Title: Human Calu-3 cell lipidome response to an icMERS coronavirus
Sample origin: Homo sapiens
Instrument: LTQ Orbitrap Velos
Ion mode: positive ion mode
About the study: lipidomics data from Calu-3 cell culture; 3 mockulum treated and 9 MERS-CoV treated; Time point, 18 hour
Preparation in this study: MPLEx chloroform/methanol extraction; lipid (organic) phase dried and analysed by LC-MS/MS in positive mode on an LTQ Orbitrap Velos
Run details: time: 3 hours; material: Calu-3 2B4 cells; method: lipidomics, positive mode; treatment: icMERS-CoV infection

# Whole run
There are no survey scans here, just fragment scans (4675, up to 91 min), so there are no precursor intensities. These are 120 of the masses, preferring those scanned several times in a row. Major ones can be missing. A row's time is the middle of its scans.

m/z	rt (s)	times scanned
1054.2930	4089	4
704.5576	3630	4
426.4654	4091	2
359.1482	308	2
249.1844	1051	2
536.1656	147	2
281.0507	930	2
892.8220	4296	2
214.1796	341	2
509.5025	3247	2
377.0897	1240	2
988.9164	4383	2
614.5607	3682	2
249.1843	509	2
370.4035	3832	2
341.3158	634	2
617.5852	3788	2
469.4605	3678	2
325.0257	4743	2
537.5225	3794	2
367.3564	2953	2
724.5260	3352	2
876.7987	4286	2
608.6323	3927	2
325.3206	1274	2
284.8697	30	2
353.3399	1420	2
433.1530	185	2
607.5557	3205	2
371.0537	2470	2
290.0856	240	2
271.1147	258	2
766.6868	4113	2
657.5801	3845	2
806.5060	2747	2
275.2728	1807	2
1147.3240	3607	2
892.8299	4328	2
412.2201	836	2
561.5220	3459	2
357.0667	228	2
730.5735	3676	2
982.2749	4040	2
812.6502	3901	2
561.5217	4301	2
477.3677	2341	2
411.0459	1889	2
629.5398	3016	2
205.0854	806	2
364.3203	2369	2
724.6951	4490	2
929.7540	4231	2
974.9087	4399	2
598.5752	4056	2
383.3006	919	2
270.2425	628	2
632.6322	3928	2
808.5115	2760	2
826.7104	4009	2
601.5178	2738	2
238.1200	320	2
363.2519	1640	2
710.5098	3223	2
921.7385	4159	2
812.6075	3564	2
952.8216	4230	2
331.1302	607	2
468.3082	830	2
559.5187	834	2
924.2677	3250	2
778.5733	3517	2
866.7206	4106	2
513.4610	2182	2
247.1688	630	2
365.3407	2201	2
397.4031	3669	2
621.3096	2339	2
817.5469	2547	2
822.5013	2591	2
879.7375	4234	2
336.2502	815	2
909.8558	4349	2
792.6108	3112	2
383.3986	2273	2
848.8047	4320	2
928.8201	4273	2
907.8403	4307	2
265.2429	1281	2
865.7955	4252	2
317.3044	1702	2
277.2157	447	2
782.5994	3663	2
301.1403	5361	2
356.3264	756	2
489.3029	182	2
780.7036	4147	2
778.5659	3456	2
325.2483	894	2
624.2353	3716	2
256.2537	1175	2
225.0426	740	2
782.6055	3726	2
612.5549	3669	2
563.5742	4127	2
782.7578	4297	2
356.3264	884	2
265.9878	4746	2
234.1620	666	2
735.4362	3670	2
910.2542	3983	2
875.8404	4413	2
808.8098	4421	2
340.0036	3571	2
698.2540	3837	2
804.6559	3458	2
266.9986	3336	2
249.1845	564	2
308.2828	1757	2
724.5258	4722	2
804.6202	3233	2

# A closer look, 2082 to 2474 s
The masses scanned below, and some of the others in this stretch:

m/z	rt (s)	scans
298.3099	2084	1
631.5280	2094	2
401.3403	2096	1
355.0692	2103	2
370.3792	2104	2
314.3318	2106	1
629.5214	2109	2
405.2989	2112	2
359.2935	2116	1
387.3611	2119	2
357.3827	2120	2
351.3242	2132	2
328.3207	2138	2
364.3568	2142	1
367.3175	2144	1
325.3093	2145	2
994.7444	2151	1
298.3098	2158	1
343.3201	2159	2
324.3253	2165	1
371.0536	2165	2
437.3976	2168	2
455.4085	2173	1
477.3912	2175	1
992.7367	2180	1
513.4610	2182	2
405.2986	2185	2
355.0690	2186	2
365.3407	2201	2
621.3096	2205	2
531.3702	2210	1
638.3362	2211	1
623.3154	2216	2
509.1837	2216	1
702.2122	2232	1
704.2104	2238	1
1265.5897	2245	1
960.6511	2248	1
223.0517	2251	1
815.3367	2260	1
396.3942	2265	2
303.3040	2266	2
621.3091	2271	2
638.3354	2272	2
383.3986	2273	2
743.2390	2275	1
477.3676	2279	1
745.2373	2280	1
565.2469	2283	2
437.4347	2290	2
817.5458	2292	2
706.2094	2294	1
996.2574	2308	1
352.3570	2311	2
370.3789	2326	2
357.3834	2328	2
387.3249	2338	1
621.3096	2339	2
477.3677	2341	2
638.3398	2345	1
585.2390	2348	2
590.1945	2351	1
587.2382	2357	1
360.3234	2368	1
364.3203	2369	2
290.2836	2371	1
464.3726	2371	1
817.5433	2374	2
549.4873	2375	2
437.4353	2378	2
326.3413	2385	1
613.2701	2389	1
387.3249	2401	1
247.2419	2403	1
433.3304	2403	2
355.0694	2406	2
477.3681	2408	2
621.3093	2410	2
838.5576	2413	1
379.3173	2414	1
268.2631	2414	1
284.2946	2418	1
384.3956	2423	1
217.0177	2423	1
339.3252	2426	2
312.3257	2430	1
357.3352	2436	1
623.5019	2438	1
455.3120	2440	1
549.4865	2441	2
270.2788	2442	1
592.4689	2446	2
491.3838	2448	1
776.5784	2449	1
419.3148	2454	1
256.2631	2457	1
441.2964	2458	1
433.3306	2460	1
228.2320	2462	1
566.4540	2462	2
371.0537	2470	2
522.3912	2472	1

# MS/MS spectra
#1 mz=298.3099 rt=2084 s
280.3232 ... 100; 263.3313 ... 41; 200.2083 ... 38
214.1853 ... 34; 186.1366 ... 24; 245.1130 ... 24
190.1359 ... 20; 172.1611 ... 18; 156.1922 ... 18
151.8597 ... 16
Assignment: Ion formula probably C19H40NO+. Much of the strong signal is not assigned to this ion.

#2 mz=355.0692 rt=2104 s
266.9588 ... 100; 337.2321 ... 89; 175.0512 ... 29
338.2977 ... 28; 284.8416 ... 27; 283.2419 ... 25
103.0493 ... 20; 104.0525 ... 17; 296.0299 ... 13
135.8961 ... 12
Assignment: Likely siloxane background ion. This scan alone may not settle the call.

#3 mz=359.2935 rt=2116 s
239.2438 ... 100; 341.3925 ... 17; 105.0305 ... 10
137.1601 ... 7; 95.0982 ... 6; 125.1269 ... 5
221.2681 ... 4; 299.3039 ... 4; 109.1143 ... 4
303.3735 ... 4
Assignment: Composition C24H39O2+; not identified further. This scan alone may not settle the call. Much of the strong signal is not assigned to this ion.

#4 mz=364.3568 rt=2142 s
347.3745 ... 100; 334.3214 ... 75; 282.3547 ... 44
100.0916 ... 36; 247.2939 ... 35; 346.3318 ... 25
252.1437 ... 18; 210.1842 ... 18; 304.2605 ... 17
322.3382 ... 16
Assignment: Ion formula probably C24H46NO+. This scan alone may not settle the call. Much of the strong signal is not assigned to this ion.

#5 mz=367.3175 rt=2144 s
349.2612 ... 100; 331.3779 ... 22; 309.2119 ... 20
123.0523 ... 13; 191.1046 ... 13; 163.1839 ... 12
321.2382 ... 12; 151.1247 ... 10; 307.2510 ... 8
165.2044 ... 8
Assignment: Ion formula probably C21H44NaO3+. Another ion of the same compound would help confirm this. Much of the strong signal is not assigned to this ion.

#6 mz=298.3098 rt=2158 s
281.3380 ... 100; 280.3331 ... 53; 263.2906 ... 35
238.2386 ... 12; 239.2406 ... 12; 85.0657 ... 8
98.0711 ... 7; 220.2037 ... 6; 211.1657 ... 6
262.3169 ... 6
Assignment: Ion formula probably C19H40NO+. Much of the strong signal is not assigned to this ion.

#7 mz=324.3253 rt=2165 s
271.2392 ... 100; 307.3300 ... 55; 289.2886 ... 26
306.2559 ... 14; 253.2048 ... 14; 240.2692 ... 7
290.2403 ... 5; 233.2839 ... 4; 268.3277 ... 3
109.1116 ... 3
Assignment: Composition C21H42NO+; not identified further. This scan alone may not settle the call. Much of the strong signal is not assigned to this ion.

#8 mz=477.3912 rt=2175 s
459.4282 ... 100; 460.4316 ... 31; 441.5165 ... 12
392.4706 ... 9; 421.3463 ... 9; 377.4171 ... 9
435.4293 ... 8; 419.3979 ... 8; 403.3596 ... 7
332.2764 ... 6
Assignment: Ion formula probably C28H54NaO4+. Another ion of the same compound would help confirm this. Much of the strong signal is not assigned to this ion.

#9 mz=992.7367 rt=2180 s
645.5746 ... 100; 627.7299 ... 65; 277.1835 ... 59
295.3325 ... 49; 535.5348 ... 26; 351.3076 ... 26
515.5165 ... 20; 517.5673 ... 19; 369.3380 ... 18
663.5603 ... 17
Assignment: Ion formula probably C57H102NO12+. This scan alone may not settle the call.

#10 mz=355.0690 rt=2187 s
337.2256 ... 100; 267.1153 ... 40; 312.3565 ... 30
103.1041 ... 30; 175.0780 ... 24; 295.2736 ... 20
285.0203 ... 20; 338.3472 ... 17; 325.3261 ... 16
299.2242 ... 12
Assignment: Likely siloxane background ion. This scan alone may not settle the call.

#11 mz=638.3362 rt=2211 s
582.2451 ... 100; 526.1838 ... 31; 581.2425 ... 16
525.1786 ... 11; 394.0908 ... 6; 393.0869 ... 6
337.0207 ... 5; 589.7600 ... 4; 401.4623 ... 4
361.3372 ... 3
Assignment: Ion formula probably C33H54NO7P2+. Another ion of the same compound would help confirm this. Much of the strong signal is not assigned to this ion.

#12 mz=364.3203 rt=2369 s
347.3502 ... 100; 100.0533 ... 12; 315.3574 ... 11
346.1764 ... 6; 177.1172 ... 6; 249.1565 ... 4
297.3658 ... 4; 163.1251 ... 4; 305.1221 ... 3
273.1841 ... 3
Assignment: Ion formula probably C23H42NO2+. Much of the strong signal is not assigned to this ion.

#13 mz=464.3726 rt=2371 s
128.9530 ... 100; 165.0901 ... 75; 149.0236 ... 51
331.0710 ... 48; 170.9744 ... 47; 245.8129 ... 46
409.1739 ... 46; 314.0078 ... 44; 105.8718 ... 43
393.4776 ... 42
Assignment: Ion formula probably C28H50NO4+.

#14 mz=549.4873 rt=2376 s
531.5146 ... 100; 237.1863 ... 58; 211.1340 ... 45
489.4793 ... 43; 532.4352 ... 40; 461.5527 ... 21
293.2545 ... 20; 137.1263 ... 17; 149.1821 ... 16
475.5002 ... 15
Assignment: Ion formula probably C35H65O4+. This scan alone may not settle the call. Much of the strong signal is not assigned to this ion.

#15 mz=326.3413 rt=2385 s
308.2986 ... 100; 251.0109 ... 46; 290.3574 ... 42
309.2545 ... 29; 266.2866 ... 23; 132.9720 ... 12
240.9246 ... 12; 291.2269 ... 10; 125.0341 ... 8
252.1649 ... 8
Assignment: Small ions: 125.0341 C5H5N2O2+.

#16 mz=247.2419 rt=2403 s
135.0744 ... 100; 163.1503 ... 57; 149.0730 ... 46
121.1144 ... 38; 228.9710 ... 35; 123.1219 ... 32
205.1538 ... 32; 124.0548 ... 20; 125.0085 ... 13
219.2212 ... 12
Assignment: Composition C18H31+; not identified further. This scan alone may not settle the call. Much of the strong signal is not assigned to this ion.

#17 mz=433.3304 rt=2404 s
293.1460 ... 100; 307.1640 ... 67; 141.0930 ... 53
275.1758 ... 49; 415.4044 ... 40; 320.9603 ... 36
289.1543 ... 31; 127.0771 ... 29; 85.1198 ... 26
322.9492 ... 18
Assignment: Ion formula probably C27H45O4+. Much of the strong signal is not assigned to this ion.

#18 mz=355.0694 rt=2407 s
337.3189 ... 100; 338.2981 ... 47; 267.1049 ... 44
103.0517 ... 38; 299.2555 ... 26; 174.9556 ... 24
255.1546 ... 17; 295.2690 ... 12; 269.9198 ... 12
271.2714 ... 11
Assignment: Likely siloxane background ion. This scan alone may not settle the call.

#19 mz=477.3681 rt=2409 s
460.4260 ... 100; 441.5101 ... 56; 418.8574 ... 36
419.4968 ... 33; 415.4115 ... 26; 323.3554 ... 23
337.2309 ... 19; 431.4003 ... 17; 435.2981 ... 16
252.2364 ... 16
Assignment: Ion formula probably C28H49N2O4+. This scan alone may not settle the call. Much of the strong signal is not assigned to this ion.

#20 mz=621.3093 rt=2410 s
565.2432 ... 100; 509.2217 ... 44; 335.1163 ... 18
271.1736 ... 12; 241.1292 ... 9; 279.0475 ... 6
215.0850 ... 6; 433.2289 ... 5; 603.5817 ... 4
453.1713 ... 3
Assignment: Composition C33H51O7P2+; not identified further. This scan alone may not settle the call.

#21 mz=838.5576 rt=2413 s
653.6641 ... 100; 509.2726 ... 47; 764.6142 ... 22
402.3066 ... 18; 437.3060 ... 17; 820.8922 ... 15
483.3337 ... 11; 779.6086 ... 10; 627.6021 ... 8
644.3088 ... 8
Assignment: Ion formula probably C46H81NO10P+. Much of the strong signal is not assigned to this ion.

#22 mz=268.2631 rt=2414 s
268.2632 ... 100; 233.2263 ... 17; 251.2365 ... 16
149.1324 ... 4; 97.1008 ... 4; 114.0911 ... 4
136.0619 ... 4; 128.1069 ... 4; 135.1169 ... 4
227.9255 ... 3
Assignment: Likely the lipid FA 17:1 amide (C17H33NO, [M+H]+).
Annotated peaks: 97.1008 = C7H13+; 114.0911 = C6H12NO+; 128.1069 = C7H14NO+; 135.1169 = C10H15+; 233.2263 = C17H29+ (loss of H2O + NH3); 251.2365 = C17H31O+ (loss of NH3); 268.2632 = precursor

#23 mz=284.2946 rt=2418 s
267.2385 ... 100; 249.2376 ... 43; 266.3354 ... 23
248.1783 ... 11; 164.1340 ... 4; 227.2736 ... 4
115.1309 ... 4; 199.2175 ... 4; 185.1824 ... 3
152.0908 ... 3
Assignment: Ion formula probably C18H38NO+. This scan alone may not settle the call. Much of the strong signal is not assigned to this ion.

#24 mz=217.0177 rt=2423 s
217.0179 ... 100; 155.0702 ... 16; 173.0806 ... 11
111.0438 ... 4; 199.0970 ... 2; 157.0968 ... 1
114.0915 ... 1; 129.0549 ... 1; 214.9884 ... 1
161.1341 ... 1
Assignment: Small ions: 111.0438 C6H7O2+.

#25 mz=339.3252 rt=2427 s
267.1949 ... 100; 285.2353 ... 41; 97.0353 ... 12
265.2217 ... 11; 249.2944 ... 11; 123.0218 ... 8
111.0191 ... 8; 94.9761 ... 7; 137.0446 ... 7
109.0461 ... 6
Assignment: Composition C22H43O2+; not identified further. This scan alone may not settle the call. Much of the strong signal is not assigned to this ion.

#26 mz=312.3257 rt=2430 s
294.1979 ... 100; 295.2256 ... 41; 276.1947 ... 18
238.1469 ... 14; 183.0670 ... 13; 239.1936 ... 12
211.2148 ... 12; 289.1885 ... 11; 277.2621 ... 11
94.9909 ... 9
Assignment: Ion formula probably C20H42NO+. This scan alone may not settle the call. Much of the strong signal is not assigned to this ion.

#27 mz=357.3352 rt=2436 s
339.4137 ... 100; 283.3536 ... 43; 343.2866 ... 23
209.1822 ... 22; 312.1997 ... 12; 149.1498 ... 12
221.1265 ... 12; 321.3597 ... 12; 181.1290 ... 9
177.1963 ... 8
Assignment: Precursor loses HCl to 321.3597.

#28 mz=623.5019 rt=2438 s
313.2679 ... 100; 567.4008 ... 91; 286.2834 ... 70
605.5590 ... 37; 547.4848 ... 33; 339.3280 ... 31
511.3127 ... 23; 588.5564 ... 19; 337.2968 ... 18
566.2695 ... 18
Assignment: Composition C41H67O4+; not identified further. This scan alone may not settle the call. Much of the strong signal is not assigned to this ion.

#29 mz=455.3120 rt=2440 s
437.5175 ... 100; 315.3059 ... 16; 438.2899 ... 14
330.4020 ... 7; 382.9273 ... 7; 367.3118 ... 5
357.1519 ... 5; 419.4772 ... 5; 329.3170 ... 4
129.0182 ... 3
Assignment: Ion formula probably C27H44NaO4+. This scan alone may not settle the call. Much of the strong signal is not assigned to this ion.

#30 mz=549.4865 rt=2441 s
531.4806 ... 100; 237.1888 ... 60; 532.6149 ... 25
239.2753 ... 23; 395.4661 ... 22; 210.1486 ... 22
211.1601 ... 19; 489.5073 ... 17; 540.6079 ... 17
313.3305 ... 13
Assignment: Composition C35H65O4+; not identified further. This scan alone may not settle the call.

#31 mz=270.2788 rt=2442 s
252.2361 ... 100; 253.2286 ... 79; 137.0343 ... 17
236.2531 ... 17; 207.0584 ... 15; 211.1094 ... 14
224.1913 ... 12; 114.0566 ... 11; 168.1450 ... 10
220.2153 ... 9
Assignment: Ion formula probably C17H36NO+. This scan alone may not settle the call. Much of the strong signal is not assigned to this ion.

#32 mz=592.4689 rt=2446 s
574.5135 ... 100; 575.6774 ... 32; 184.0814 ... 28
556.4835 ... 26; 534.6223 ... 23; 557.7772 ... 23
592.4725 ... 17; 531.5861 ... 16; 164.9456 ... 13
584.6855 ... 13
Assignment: Composition C32H67NO6P+; not identified further. This scan alone may not settle the call. Much of the strong signal is not assigned to this ion.

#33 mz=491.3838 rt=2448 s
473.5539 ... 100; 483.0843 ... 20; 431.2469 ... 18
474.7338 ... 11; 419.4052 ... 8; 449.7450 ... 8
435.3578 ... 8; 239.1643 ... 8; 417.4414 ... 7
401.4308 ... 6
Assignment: Ion formula probably C29H51N2O4+. This scan alone may not settle the call. Much of the strong signal is not assigned to this ion.

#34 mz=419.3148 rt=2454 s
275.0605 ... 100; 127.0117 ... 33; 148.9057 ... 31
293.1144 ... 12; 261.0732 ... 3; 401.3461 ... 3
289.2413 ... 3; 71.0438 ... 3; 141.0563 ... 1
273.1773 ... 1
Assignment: Composition C26H43O4+; not identified further. This scan alone may not settle the call. Much of the strong signal is not assigned to this ion.

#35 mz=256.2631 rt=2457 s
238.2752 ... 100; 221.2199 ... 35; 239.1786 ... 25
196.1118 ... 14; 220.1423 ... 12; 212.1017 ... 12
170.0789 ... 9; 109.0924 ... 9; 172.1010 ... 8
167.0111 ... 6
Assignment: Ion formula probably C16H34NO+. Much of the strong signal is not assigned to this ion.

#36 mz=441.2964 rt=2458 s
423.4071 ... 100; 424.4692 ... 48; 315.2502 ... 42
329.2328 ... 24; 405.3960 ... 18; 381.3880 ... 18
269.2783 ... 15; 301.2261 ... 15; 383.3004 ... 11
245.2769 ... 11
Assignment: Ion formula probably C26H42NaO4+. This scan alone may not settle the call. Much of the strong signal is not assigned to this ion.

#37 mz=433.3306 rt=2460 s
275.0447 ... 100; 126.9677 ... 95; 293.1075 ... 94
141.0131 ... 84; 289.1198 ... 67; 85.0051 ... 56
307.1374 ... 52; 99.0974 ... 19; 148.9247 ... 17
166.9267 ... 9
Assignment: Ion formula probably C27H45O4+. This scan alone may not settle the call. Much of the strong signal is not assigned to this ion.

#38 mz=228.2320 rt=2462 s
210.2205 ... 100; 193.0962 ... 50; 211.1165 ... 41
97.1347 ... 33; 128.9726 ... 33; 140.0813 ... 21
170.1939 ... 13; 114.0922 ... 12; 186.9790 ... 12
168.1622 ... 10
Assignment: Ion formula probably C14H30NO+. Much of the strong signal is not assigned to this ion.

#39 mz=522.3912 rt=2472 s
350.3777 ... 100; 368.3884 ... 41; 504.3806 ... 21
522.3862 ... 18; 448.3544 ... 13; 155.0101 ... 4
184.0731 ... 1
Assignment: A weak lead: LPE O-22:1, C27H56NO6P, [M+H]+.
Annotated peaks: 155.0101 = C3H8O5P+; 350.3777 = C24H48N+; 368.3884 = C24H50NO+; 448.3544 = C24H51NO4P+ (loss of C3H6O2); 504.3806 = C27H55NO5P+ (loss of H2O); 522.3862 = precursor

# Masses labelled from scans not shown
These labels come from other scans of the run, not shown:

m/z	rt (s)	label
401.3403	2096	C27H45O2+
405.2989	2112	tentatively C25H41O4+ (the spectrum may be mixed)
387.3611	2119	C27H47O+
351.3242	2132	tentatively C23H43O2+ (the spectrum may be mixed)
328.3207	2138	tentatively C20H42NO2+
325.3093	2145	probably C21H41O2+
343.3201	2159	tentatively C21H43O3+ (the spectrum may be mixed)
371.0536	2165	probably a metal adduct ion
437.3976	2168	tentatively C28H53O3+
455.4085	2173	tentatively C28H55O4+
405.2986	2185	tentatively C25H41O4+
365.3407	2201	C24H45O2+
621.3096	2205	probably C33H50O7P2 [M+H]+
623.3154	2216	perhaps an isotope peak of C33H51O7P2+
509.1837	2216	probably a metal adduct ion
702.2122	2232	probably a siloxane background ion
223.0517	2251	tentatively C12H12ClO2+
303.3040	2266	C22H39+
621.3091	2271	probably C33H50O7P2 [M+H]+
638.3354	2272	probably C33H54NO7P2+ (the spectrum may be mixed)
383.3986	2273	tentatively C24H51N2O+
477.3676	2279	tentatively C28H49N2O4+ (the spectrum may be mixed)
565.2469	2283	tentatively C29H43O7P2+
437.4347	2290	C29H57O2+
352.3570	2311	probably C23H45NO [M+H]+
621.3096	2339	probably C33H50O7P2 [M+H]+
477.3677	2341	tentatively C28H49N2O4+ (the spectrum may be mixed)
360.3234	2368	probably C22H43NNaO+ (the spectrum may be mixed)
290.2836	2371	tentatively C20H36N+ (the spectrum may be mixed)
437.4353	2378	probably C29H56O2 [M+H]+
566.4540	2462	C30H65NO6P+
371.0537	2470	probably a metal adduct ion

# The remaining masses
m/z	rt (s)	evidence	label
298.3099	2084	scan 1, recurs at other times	tentatively C19H40NO+ (the spectrum may be mixed) (perhaps background, or a peak's tail)
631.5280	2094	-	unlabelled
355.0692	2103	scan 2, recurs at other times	probably a siloxane background ion (perhaps background, or a peak's tail)
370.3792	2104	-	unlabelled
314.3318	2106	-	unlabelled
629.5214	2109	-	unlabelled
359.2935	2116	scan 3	probably C24H39O2+ (the spectrum may be mixed)
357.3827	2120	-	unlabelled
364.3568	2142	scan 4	tentatively C24H46NO+ (the spectrum may be mixed)
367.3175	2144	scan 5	tentatively C21H44NaO3+ (the spectrum may be mixed)
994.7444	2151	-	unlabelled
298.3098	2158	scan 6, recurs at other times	tentatively C19H40NO+ (the spectrum may be mixed) (perhaps background, or a peak's tail)
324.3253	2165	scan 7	probably C21H42NO+ (the spectrum may be mixed)
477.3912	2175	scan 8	tentatively C28H54NaO4+ (the spectrum may be mixed)
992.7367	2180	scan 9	tentatively C57H102NO12+
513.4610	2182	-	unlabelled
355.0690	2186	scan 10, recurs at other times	probably a siloxane background ion (perhaps background, or a peak's tail)
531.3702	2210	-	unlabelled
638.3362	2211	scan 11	tentatively C33H54NO7P2+ (the spectrum may be mixed)
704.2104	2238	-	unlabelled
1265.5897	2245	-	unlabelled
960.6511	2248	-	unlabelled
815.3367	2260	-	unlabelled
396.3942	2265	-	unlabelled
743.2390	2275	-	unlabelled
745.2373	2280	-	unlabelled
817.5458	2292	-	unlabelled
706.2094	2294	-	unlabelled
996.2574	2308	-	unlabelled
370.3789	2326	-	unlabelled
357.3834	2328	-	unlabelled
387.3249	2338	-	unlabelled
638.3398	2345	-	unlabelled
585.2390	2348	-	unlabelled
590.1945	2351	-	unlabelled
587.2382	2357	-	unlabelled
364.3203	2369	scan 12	tentatively C23H42NO2+ (the spectrum may be mixed)
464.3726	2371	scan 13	tentatively C28H50NO4+
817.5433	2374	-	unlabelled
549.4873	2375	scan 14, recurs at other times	tentatively C35H65O4+ (the spectrum may be mixed) (perhaps background, or a peak's tail)
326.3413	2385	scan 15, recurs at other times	unlabelled (perhaps background, or a peak's tail)
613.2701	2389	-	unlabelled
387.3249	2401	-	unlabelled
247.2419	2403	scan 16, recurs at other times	probably C18H31+ (the spectrum may be mixed) (perhaps background, or a peak's tail)
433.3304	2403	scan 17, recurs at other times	tentatively C27H45O4+ (the spectrum may be mixed) (perhaps background, or a peak's tail)
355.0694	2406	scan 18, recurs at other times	probably a siloxane background ion (perhaps background, or a peak's tail)
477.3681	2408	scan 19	tentatively C28H49N2O4+ (the spectrum may be mixed)
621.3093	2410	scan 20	probably C33H51O7P2+
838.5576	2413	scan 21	tentatively C46H81NO10P+ (the spectrum may be mixed)
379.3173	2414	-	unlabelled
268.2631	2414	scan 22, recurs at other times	likely FA 17:1 amide, C17H33NO [M+H]+, usually a lab contaminant (perhaps background, or a peak's tail)
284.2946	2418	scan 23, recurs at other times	tentatively C18H38NO+ (the spectrum may be mixed) (perhaps background, or a peak's tail)
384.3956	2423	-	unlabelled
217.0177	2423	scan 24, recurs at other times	unlabelled (perhaps background, or a peak's tail)
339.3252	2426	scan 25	probably C22H43O2+ (the spectrum may be mixed)
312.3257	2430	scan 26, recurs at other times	tentatively C20H42NO+ (the spectrum may be mixed) (perhaps background, or a peak's tail)
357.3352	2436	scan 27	unlabelled
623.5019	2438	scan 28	probably C41H67O4+ (the spectrum may be mixed)
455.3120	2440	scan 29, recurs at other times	tentatively C27H44NaO4+ (the spectrum may be mixed) (perhaps background, or a peak's tail)
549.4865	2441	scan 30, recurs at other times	probably C35H65O4+ (perhaps background, or a peak's tail)
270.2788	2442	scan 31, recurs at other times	tentatively C17H36NO+ (the spectrum may be mixed) (perhaps background, or a peak's tail)
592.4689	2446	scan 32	probably C32H67NO6P+ (the spectrum may be mixed)
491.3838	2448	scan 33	tentatively C29H51N2O4+ (the spectrum may be mixed)
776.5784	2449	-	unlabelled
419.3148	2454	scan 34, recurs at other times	probably C26H43O4+ (the spectrum may be mixed) (perhaps background, or a peak's tail)
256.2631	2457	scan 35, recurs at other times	tentatively C16H34NO+ (the spectrum may be mixed) (perhaps background, or a peak's tail)
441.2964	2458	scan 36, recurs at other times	tentatively C26H42NaO4+ (the spectrum may be mixed) (perhaps background, or a peak's tail)
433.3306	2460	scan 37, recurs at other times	tentatively C27H45O4+ (the spectrum may be mixed) (perhaps background, or a peak's tail)
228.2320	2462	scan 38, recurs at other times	tentatively C14H30NO+ (the spectrum may be mixed) (perhaps background, or a peak's tail)
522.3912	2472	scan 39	tentatively LPE O-22:1, C27H56NO6P [M+H]+